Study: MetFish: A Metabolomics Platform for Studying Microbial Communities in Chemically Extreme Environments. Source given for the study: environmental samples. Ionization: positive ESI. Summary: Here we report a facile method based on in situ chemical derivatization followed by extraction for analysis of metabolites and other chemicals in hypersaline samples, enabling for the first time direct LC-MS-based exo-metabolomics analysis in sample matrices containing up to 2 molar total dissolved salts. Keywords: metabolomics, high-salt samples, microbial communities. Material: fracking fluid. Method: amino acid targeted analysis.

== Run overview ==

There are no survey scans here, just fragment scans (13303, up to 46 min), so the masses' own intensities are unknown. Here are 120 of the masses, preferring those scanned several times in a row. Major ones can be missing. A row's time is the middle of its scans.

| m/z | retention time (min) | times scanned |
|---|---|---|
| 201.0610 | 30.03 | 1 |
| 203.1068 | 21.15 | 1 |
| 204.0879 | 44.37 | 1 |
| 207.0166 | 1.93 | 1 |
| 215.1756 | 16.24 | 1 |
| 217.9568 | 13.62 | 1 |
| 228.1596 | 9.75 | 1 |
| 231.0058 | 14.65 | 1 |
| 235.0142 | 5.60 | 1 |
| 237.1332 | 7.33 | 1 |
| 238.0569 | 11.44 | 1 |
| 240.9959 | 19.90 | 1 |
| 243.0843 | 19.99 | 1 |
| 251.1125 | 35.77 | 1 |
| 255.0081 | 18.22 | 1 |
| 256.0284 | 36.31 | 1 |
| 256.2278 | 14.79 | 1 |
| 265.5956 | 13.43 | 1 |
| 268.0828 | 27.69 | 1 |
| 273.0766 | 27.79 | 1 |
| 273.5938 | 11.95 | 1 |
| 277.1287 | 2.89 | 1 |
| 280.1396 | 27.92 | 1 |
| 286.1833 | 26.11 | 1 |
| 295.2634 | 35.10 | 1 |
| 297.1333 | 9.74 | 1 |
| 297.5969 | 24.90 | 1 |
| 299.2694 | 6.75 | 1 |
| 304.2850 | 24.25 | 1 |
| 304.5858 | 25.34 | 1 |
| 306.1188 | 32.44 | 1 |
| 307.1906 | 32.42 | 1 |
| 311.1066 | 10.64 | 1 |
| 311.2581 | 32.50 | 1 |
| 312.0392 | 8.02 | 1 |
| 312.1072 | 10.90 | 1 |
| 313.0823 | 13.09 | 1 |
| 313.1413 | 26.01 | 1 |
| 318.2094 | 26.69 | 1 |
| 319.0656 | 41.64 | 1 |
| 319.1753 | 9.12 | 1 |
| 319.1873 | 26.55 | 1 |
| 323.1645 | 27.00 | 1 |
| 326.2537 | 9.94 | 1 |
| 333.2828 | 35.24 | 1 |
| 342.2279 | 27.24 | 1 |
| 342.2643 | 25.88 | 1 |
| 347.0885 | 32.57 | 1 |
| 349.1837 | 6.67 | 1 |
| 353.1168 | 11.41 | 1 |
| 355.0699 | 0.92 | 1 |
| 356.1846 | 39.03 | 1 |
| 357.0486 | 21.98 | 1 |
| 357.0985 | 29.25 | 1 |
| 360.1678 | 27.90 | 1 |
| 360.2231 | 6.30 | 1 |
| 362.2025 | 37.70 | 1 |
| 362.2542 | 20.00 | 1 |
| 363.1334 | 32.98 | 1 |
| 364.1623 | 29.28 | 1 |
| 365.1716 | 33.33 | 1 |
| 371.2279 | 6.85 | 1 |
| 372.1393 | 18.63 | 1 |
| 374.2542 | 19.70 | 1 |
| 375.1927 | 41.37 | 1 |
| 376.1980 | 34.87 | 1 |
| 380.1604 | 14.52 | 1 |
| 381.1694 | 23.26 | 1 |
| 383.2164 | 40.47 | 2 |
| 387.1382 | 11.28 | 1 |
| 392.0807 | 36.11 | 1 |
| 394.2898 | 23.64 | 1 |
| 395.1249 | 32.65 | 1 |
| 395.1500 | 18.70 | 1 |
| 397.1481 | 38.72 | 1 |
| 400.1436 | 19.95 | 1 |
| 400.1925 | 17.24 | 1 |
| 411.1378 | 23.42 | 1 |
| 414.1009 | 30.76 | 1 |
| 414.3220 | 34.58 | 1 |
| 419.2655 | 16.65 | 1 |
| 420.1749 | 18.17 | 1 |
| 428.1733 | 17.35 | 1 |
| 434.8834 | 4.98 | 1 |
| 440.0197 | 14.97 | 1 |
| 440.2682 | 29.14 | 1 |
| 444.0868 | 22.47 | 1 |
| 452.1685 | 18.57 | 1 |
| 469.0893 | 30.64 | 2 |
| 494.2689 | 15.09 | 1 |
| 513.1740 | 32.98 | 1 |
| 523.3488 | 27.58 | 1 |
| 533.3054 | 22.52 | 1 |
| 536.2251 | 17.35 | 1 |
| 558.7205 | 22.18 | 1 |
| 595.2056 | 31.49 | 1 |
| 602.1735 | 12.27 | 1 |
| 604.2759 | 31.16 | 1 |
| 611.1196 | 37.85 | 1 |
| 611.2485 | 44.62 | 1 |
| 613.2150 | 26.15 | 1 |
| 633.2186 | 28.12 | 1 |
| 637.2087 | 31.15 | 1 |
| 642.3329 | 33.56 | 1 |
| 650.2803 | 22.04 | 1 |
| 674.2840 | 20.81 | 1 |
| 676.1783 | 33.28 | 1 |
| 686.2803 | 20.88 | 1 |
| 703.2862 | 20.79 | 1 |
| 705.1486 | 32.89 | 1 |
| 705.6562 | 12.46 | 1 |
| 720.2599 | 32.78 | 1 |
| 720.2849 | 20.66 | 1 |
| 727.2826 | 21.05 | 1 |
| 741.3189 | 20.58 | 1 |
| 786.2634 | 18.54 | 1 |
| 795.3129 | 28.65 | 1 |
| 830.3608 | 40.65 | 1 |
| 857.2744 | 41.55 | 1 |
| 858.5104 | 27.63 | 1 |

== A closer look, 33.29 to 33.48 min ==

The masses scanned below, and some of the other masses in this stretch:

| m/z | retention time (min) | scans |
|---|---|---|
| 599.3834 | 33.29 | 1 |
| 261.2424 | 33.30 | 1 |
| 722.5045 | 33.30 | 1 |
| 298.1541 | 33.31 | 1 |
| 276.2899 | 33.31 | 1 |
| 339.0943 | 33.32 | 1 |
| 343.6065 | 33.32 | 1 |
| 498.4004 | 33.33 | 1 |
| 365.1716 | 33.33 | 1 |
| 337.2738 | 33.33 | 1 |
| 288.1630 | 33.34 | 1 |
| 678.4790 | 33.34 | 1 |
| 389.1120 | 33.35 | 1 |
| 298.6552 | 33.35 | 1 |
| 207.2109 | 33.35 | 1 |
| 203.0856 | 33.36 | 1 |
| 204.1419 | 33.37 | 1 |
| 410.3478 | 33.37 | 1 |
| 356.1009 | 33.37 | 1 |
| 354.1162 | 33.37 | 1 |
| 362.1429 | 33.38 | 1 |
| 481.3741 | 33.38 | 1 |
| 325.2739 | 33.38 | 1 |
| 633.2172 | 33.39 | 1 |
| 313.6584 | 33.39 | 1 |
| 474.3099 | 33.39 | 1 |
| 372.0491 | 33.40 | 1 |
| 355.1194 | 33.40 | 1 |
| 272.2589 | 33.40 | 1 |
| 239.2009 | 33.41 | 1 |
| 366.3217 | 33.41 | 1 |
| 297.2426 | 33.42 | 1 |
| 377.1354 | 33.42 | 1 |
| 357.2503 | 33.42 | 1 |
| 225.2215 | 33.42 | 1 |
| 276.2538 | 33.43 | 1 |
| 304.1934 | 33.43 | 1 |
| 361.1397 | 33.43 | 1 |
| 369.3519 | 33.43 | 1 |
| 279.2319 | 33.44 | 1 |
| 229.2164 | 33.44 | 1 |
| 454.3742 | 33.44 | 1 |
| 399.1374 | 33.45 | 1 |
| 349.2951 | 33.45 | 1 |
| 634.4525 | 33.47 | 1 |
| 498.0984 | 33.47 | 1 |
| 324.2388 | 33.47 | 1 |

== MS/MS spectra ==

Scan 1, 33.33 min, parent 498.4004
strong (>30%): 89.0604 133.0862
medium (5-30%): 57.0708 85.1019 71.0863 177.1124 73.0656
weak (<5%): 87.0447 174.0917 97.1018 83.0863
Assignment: Tentatively CCCCCCCCCCCOCCOCCOCCOCCOCCOCCOCCO or a related isomer (C25H52O8, [M+NH4]+). Likely class: Organooxygen compounds.
Peak formulas, by exact mass: 177.1124 C8H17O4+; 133.0862 C6H13O3+; 89.0604 C4H9O2+; 85.1019 C6H13+; 73.0656 C4H9O+; 71.0863 C5H11+; 57.0708 C4H9+

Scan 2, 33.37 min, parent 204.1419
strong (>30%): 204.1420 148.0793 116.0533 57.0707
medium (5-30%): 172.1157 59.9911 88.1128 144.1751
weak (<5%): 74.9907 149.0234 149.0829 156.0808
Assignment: Likely formula C10H21NOS ([M+H]+, ion C10H22NOS+).
Peak formulas, by exact mass: 204.1420 C10H22NOS+ (precursor); 172.1157 C9H18NS+ (loss of CH4O); 148.0793 C6H14NOS+ (loss of C4H8); 144.1751 C9H22N+ (loss of COS); 116.0533 C5H10NS+ (loss of C5H12O); 88.1128 C5H14N+; 74.9907 C2H3OS+; 59.9911 CH2NS+; 57.0707 C4H9+
Possible structures for C10H21NOS [M+H]+ (probability): O-methyl N,N-dibutylcarbamothioate, CCCCN(CCCC)C(=S)OC: 0.53; other: 0.47

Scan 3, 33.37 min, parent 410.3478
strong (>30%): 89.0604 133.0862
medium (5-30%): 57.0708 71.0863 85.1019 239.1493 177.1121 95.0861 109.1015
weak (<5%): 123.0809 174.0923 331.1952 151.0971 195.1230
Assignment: Tentatively 2-[2-[2-[2-(2-undecoxyethoxy)ethoxy]ethoxy]ethoxy]ethanol, CCCCCCCCCCCOCCOCCOCCOCCOCCO or a related isomer (C21H44O6, [M+NH4]+). Likely class: Organooxygen compounds.
Peak formulas, by exact mass: 239.1493 C10H23O6+; 151.0971 C6H15O4+; 123.0809 C8H11O+; 109.1015 C8H13+; 95.0861 C7H11+; 85.1019 C6H13+; 71.0863 C5H11+; 57.0708 C4H9+
Possible structures for C21H44O6 [M+NH4]+ (probability): 2-[2-[2-[2-(2-undecoxyethoxy)ethoxy]ethoxy]ethoxy]ethanol, CCCCCCCCCCCOCCOCCOCCOCCOCCO: 0.33; CC(C)CCCCCCCCOCCOCCOCCOCCOCCO: 0.06; CCCCCCCC(C)CCOCCOCCOCCOCCOCCO: 0.05; CCC(C)CCCCCCCOCCOCCOCCOCCOCCO: 0.05; other: 0.51

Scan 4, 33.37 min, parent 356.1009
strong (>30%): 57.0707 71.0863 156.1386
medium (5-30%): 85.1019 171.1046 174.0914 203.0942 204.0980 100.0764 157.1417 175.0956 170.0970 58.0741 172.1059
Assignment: By mass alone: 100.0764 C5H10NO+, 85.1019 C6H13+, 71.0863 C5H11+, 57.0707 C4H9+. No formula scored well. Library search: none.

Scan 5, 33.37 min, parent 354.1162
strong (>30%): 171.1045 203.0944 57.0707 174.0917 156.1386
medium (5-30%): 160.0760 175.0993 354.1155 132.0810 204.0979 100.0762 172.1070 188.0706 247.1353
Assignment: Ion C20H20NO3S+; neutral C20H19NO3S, RDBE 12; structure open.
Peak formulas, by exact mass: 354.1155 C20H20NO3S+ (precursor); 203.0944 C12H13NO2+•; 188.0706 C11H10NO2+; 175.0993 C11H13NO+•; 160.0760 C10H10NO+; 132.0810 C9H10N+; 100.0762 C5H10NO+; 57.0707 C4H9+

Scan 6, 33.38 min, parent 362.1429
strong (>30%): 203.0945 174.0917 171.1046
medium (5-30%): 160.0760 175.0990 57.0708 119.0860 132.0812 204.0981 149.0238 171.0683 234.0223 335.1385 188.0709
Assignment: Tentative formulas, best first: C19H24NO4S+ 0.78; C13H25NNaO9+ 0.21. Top candidate: [M+H]+ of C19H23NO4S. Assuming C19H24NO4S+: peaks explained: 234.0223 C11H8NO3S+, 188.0709 C11H10NO2+, 160.0760 C10H10NO+, 149.0238 C8H5O3+, 132.0812 C9H10N+, 119.0860 C9H11+, 57.0708 C4H9+. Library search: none.

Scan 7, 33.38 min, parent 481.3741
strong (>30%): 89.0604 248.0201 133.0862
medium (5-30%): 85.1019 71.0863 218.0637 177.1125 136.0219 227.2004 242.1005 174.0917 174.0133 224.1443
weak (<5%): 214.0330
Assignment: Elutes with scan 1, and the two masses fit one molecule, C25H52O8, as [M+NH4]+ there and [M+H]+ here. That would make the ion C25H53O8+.
Peak formulas, by exact mass: 177.1125 C8H17O4+; 133.0862 C6H13O3+; 89.0604 C4H9O2+; 85.1019 C6H13+; 71.0863 C5H11+

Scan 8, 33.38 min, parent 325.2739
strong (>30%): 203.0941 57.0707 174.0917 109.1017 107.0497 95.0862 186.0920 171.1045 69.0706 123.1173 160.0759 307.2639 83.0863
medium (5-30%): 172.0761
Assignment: Likely formula C20H36O3 ([M+H]+, ion C20H37O3+).
Peak formulas, by exact mass: 307.2639 C20H35O2+ (loss of H2O); 123.1173 C9H15+; 109.1017 C8H13+; 107.0497 C7H7O+; 95.0862 C7H11+; 83.0863 C6H11+; 69.0706 C5H9+; 57.0707 C4H9+

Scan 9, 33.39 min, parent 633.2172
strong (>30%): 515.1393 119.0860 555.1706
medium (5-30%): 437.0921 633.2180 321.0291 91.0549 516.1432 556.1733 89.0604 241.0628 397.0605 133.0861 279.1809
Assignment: Mass differences fit C6H6 to 555.1706. By mass alone: 119.0860 C9H11+, 91.0549 C7H7+, 89.0604 C4H9O2+. No formula scored well. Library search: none.

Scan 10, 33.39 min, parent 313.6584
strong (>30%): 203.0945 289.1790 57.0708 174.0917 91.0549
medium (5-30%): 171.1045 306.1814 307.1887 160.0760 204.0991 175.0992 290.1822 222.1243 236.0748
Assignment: By mass alone: 91.0549 C7H7+, 57.0708 C4H9+. No formula scored well. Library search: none.

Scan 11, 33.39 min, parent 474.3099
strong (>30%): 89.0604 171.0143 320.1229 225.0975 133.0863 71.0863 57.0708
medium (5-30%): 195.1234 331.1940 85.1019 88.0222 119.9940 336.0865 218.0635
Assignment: By mass alone: 133.0863 C6H13O3+, 89.0604 C4H9O2+, 85.1019 C6H13+, 71.0863 C5H11+, 57.0708 C4H9+. No formula scored well. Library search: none.

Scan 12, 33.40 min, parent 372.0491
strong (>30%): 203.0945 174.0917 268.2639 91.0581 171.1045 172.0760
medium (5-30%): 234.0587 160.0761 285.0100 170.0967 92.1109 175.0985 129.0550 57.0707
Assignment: By mass alone: 57.0707 C4H9+. No formula scored well. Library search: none.

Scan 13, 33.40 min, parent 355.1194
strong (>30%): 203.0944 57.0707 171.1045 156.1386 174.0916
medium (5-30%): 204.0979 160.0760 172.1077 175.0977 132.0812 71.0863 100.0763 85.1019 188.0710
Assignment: By mass alone: 132.0812 C9H10N+, 100.0763 C5H10NO+, 85.1019 C6H13+, 71.0863 C5H11+, 57.0707 C4H9+. No formula scored well. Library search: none.

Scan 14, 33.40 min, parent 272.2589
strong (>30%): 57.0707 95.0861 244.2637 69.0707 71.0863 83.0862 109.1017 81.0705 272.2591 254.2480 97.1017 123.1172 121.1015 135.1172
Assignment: Ion formula C16H34NO2+; adduct and structure open.
Peak formulas, by exact mass: 272.2591 C16H34NO2+ (precursor); 244.2637 C15H34NO+ (loss of CO); 135.1172 C10H15+; 123.1172 C9H15+; 121.1015 C9H13+; 109.1017 C8H13+; 97.1017 C7H13+; 95.0861 C7H11+; 83.0862 C6H11+; 81.0705 C6H9+; 71.0863 C5H11+; 69.0707 C5H9+; 57.0707 C4H9+

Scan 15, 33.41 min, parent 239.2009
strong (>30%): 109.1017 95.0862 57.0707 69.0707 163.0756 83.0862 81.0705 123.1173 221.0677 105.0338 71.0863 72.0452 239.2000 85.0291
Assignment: Ion formula C15H27O2+; adduct and structure open.
Peak formulas, by exact mass: 239.2000 C15H27O2+ (precursor); 123.1173 C9H15+; 109.1017 C8H13+; 95.0862 C7H11+; 85.0291 C4H5O2+; 83.0862 C6H11+; 81.0705 C6H9+; 71.0863 C5H11+; 69.0707 C5H9+; 57.0707 C4H9+

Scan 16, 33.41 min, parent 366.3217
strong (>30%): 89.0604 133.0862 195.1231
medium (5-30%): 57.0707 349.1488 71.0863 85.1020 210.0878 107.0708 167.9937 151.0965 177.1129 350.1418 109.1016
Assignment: Tentatively 2-[2-[2-(2-undecoxyethoxy)ethoxy]ethoxy]ethanol, CCCCCCCCCCCOCCOCCOCCOCCO or a related isomer (C19H40O5, [M+NH4]+). Likely class: Organooxygen compounds.
Peak formulas, by exact mass: 195.1231 C8H19O5+; 151.0965 C6H15O4+; 109.1016 C8H13+; 107.0708 C4H11O3+; 85.1020 C6H13+; 71.0863 C5H11+; 57.0707 C4H9+
Possible structures for C19H40O5 [M+NH4]+ (probability): 2-[2-[2-(2-undecoxyethoxy)ethoxy]ethoxy]ethanol, CCCCCCCCCCCOCCOCCOCCOCCO: 0.29; 2-[2-[2-[2-(9-methyldecoxy)ethoxy]ethoxy]ethoxy]ethanol, CC(C)CCCCCCCCOCCOCCOCCOCCO: 0.04; other: 0.67

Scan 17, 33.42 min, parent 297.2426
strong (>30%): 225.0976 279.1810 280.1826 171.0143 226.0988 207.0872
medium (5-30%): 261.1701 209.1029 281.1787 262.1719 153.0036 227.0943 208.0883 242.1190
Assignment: Best ion formula, uncertain: C18H33O3+. Much of the strong signal is not assigned to this ion.

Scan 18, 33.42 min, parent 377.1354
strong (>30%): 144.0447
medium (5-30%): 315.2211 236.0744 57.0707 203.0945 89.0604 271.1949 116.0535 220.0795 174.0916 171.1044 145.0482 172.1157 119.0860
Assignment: Tentative formulas, best first: C19H25N2O2S2+ 0.51. Top candidate: [M+H]+ of C19H24N2O2S2. Assuming C19H25N2O2S2+: fragment formulas: 236.0744 C12H14NO2S+, 220.0795 C12H14NOS+, 172.1157 C9H18NS+, 144.0447 C9H6NO+, 119.0860 C9H11+, 116.0535 C5H10NS+, 57.0707 C4H9+. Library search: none.

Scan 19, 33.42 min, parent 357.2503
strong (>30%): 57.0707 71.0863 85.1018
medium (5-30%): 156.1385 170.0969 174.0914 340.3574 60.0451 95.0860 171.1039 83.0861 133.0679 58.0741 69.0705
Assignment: By mass alone: 95.0860 C7H11+, 85.1018 C6H13+, 83.0861 C6H11+, 71.0863 C5H11+, 69.0705 C5H9+, 60.0451 C2H6NO+, 57.0707 C4H9+. Tentative formulas, best first: C17H33N4O4+ 0.30. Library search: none.

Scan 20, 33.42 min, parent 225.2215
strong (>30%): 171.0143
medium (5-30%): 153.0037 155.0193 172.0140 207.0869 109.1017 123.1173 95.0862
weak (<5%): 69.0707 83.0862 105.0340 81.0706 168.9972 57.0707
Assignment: Likely formula C15H28O ([M+H]+, ion C15H29O+). Much of the strong signal is not assigned to this ion.

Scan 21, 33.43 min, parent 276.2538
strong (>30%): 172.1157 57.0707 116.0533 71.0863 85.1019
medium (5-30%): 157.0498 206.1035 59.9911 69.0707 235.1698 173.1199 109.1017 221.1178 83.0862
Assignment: By mass alone: 85.1019 C6H13+, 71.0863 C5H11+, 69.0707 C5H9+, 57.0707 C4H9+. No formula scored well. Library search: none.

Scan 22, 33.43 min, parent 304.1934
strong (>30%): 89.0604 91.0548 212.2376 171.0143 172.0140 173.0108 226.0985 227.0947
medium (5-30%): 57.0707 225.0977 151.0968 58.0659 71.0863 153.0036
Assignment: By mass alone: 91.0548 C7H7+, 89.0604 C4H9O2+, 71.0863 C5H11+, 58.0659 C3H8N+, 57.0707 C4H9+. Tentative formulas, best first: C15H30NO3S+ 0.22. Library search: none.

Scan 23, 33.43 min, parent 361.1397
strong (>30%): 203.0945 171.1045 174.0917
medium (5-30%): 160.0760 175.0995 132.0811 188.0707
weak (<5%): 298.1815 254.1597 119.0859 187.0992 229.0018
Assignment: Tentative formulas, best first: C18H21N2O6+ 0.82. Top candidate: [M+H]+ of C18H20N2O6. Assuming C18H21N2O6+: fragments: 188.0707 C11H10NO2+, 160.0760 C10H10NO+, 132.0811 C9H10N+, 119.0859 C9H11+. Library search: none.

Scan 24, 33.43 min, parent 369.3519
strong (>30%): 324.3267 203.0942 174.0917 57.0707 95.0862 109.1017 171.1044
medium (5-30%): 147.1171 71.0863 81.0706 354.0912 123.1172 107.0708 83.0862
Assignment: Ion formula C27H45+; adduct and structure open.

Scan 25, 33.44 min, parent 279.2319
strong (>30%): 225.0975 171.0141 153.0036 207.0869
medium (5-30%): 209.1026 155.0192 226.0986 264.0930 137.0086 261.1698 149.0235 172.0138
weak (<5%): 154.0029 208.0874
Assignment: Best ion formula, uncertain: C18H31O2+. Another ion of the same compound would help confirm this. Much of the strong signal is not assigned to this ion.

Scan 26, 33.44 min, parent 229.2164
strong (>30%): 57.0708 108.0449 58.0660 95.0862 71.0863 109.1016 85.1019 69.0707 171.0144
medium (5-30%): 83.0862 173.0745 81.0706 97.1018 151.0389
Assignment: Likely formula C14H28O2 ([M+H]+, ion C14H29O2+).
Peak formulas, by exact mass: 109.1016 C8H13+; 97.1018 C7H13+; 95.0862 C7H11+; 85.1019 C6H13+; 83.0862 C6H11+; 81.0706 C6H9+; 71.0863 C5H11+; 69.0707 C5H9+; 57.0708 C4H9+

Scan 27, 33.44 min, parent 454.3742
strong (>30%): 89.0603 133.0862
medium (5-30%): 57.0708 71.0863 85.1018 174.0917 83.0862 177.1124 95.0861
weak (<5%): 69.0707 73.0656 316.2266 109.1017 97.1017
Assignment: Tentatively CCCCCCCCCCCOCCOCCOCCOCCOCCOCCO or a related isomer (C23H48O7, [M+NH4]+). Likely class: Organooxygen compounds.
Peak formulas, by exact mass: 177.1124 C8H17O4+; 133.0862 C6H13O3+; 95.0861 C7H11+; 89.0603 C4H9O2+; 85.1018 C6H13+; 83.0862 C6H11+; 73.0656 C4H9O+; 71.0863 C5H11+; 69.0707 C5H9+; 57.0708 C4H9+
Possible structures for C23H48O7 [M+NH4]+ (probability): CCCCCCCCCCCOCCOCCOCCOCCOCCOCCO: 0.37; other: 0.63

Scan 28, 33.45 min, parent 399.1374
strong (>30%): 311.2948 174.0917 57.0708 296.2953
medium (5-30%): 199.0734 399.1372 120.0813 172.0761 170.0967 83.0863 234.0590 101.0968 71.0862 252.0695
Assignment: Ion formula C21H23N2O4S+; adduct and structure open.
Peak formulas, by exact mass: 399.1372 C21H23N2O4S+ (precursor); 234.0590 C12H12NO2S+; 199.0734 C8H11N2O4+; 172.0761 C11H10NO+; 120.0813 C8H10N+; 101.0968 C6H13O+; 83.0863 C6H11+; 71.0862 C5H11+; 57.0708 C4H9+

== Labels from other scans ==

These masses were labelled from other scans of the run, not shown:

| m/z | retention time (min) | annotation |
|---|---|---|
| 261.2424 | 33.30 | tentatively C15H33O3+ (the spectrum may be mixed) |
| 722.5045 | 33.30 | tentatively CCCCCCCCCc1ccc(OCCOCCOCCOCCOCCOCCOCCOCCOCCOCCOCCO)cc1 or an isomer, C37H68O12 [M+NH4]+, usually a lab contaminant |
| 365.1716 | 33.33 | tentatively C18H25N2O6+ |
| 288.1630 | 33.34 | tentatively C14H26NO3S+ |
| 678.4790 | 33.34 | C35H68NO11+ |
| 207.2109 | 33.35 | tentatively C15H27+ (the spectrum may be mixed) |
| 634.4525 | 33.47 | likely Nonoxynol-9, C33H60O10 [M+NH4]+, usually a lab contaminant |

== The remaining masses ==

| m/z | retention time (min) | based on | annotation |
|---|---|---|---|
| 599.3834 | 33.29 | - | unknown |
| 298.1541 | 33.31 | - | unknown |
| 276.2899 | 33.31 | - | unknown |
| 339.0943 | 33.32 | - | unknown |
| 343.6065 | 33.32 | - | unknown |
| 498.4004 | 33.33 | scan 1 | tentatively CCCCCCCCCCCOCCOCCOCCOCCOCCOCCOCCO or an isomer, C25H52O8 [M+NH4]+, usually a lab contaminant |
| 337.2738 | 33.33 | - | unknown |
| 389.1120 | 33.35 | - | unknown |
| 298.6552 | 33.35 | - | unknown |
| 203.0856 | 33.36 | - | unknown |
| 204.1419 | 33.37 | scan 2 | probably C10H21NOS [M+H]+ |
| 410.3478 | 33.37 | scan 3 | tentatively 2-[2-[2-[2-(2-undecoxyethoxy)ethoxy]ethoxy]ethoxy]ethanol or an isomer, C21H44O6 [M+NH4]+, usually a lab contaminant |
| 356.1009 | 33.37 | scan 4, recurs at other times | unknown (perhaps background, or a peak's tail) |
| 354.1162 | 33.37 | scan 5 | C20H20NO3S+ |
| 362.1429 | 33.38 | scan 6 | unknown |
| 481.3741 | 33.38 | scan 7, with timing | probably [M+H]+ of the molecule that gives 498.4004 (tentatively CCCCCCCCCCCOCCOCCOCCOCCOCCOCCOCCO or an isomer), usually a lab contaminant |
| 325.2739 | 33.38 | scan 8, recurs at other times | probably C20H36O3 [M+H]+ (perhaps background, or a peak's tail) |
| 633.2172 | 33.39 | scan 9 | unknown |
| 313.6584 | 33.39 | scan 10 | unknown |
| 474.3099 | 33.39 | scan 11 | unknown |
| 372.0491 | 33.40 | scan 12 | unknown |
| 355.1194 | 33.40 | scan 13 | unknown |
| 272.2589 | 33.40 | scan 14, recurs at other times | C16H34NO2+ (perhaps background, or a peak's tail) |
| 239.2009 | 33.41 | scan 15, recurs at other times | C15H27O2+ (perhaps background, or a peak's tail) |
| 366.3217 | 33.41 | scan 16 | tentatively 2-[2-[2-(2-undecoxyethoxy)ethoxy]ethoxy]ethanol or an isomer, C19H40O5 [M+NH4]+, usually a lab contaminant |
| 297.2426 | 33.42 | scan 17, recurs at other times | tentatively C18H33O3+ (the spectrum may be mixed) (perhaps background, or a peak's tail) |
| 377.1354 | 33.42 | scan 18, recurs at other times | unknown (perhaps background, or a peak's tail) |
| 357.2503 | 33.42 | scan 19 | unknown |
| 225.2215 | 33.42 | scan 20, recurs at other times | probably C15H28O [M+H]+ (the spectrum may be mixed) (perhaps background, or a peak's tail) |
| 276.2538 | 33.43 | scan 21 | unknown |
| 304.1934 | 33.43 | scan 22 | unknown |
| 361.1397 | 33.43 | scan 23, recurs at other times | unknown (perhaps background, or a peak's tail) |
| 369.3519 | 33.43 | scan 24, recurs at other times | probably C27H45+ (perhaps background, or a peak's tail) |
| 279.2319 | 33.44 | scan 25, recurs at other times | tentatively C18H31O2+ (the spectrum may be mixed) (perhaps background, or a peak's tail) |
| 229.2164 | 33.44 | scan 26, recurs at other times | probably C14H28O2 [M+H]+ (perhaps background, or a peak's tail) |
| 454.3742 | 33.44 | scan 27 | tentatively CCCCCCCCCCCOCCOCCOCCOCCOCCOCCO or an isomer, C23H48O7 [M+NH4]+, usually a lab contaminant |
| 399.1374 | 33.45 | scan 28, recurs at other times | C21H23N2O4S+ (perhaps background, or a peak's tail) |
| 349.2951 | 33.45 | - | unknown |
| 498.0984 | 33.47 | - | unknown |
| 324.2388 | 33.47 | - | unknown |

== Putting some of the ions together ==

- At 33.33 min, 2 masses probably come from one molecule, tentatively CCCCCCCCCCCOCCOCCOCCOCCOCCOCCOCCO or an isomer (C25H52O8), usually a lab contaminant: 498.4004 [M+NH4]+ and 481.3741 [M+H]+.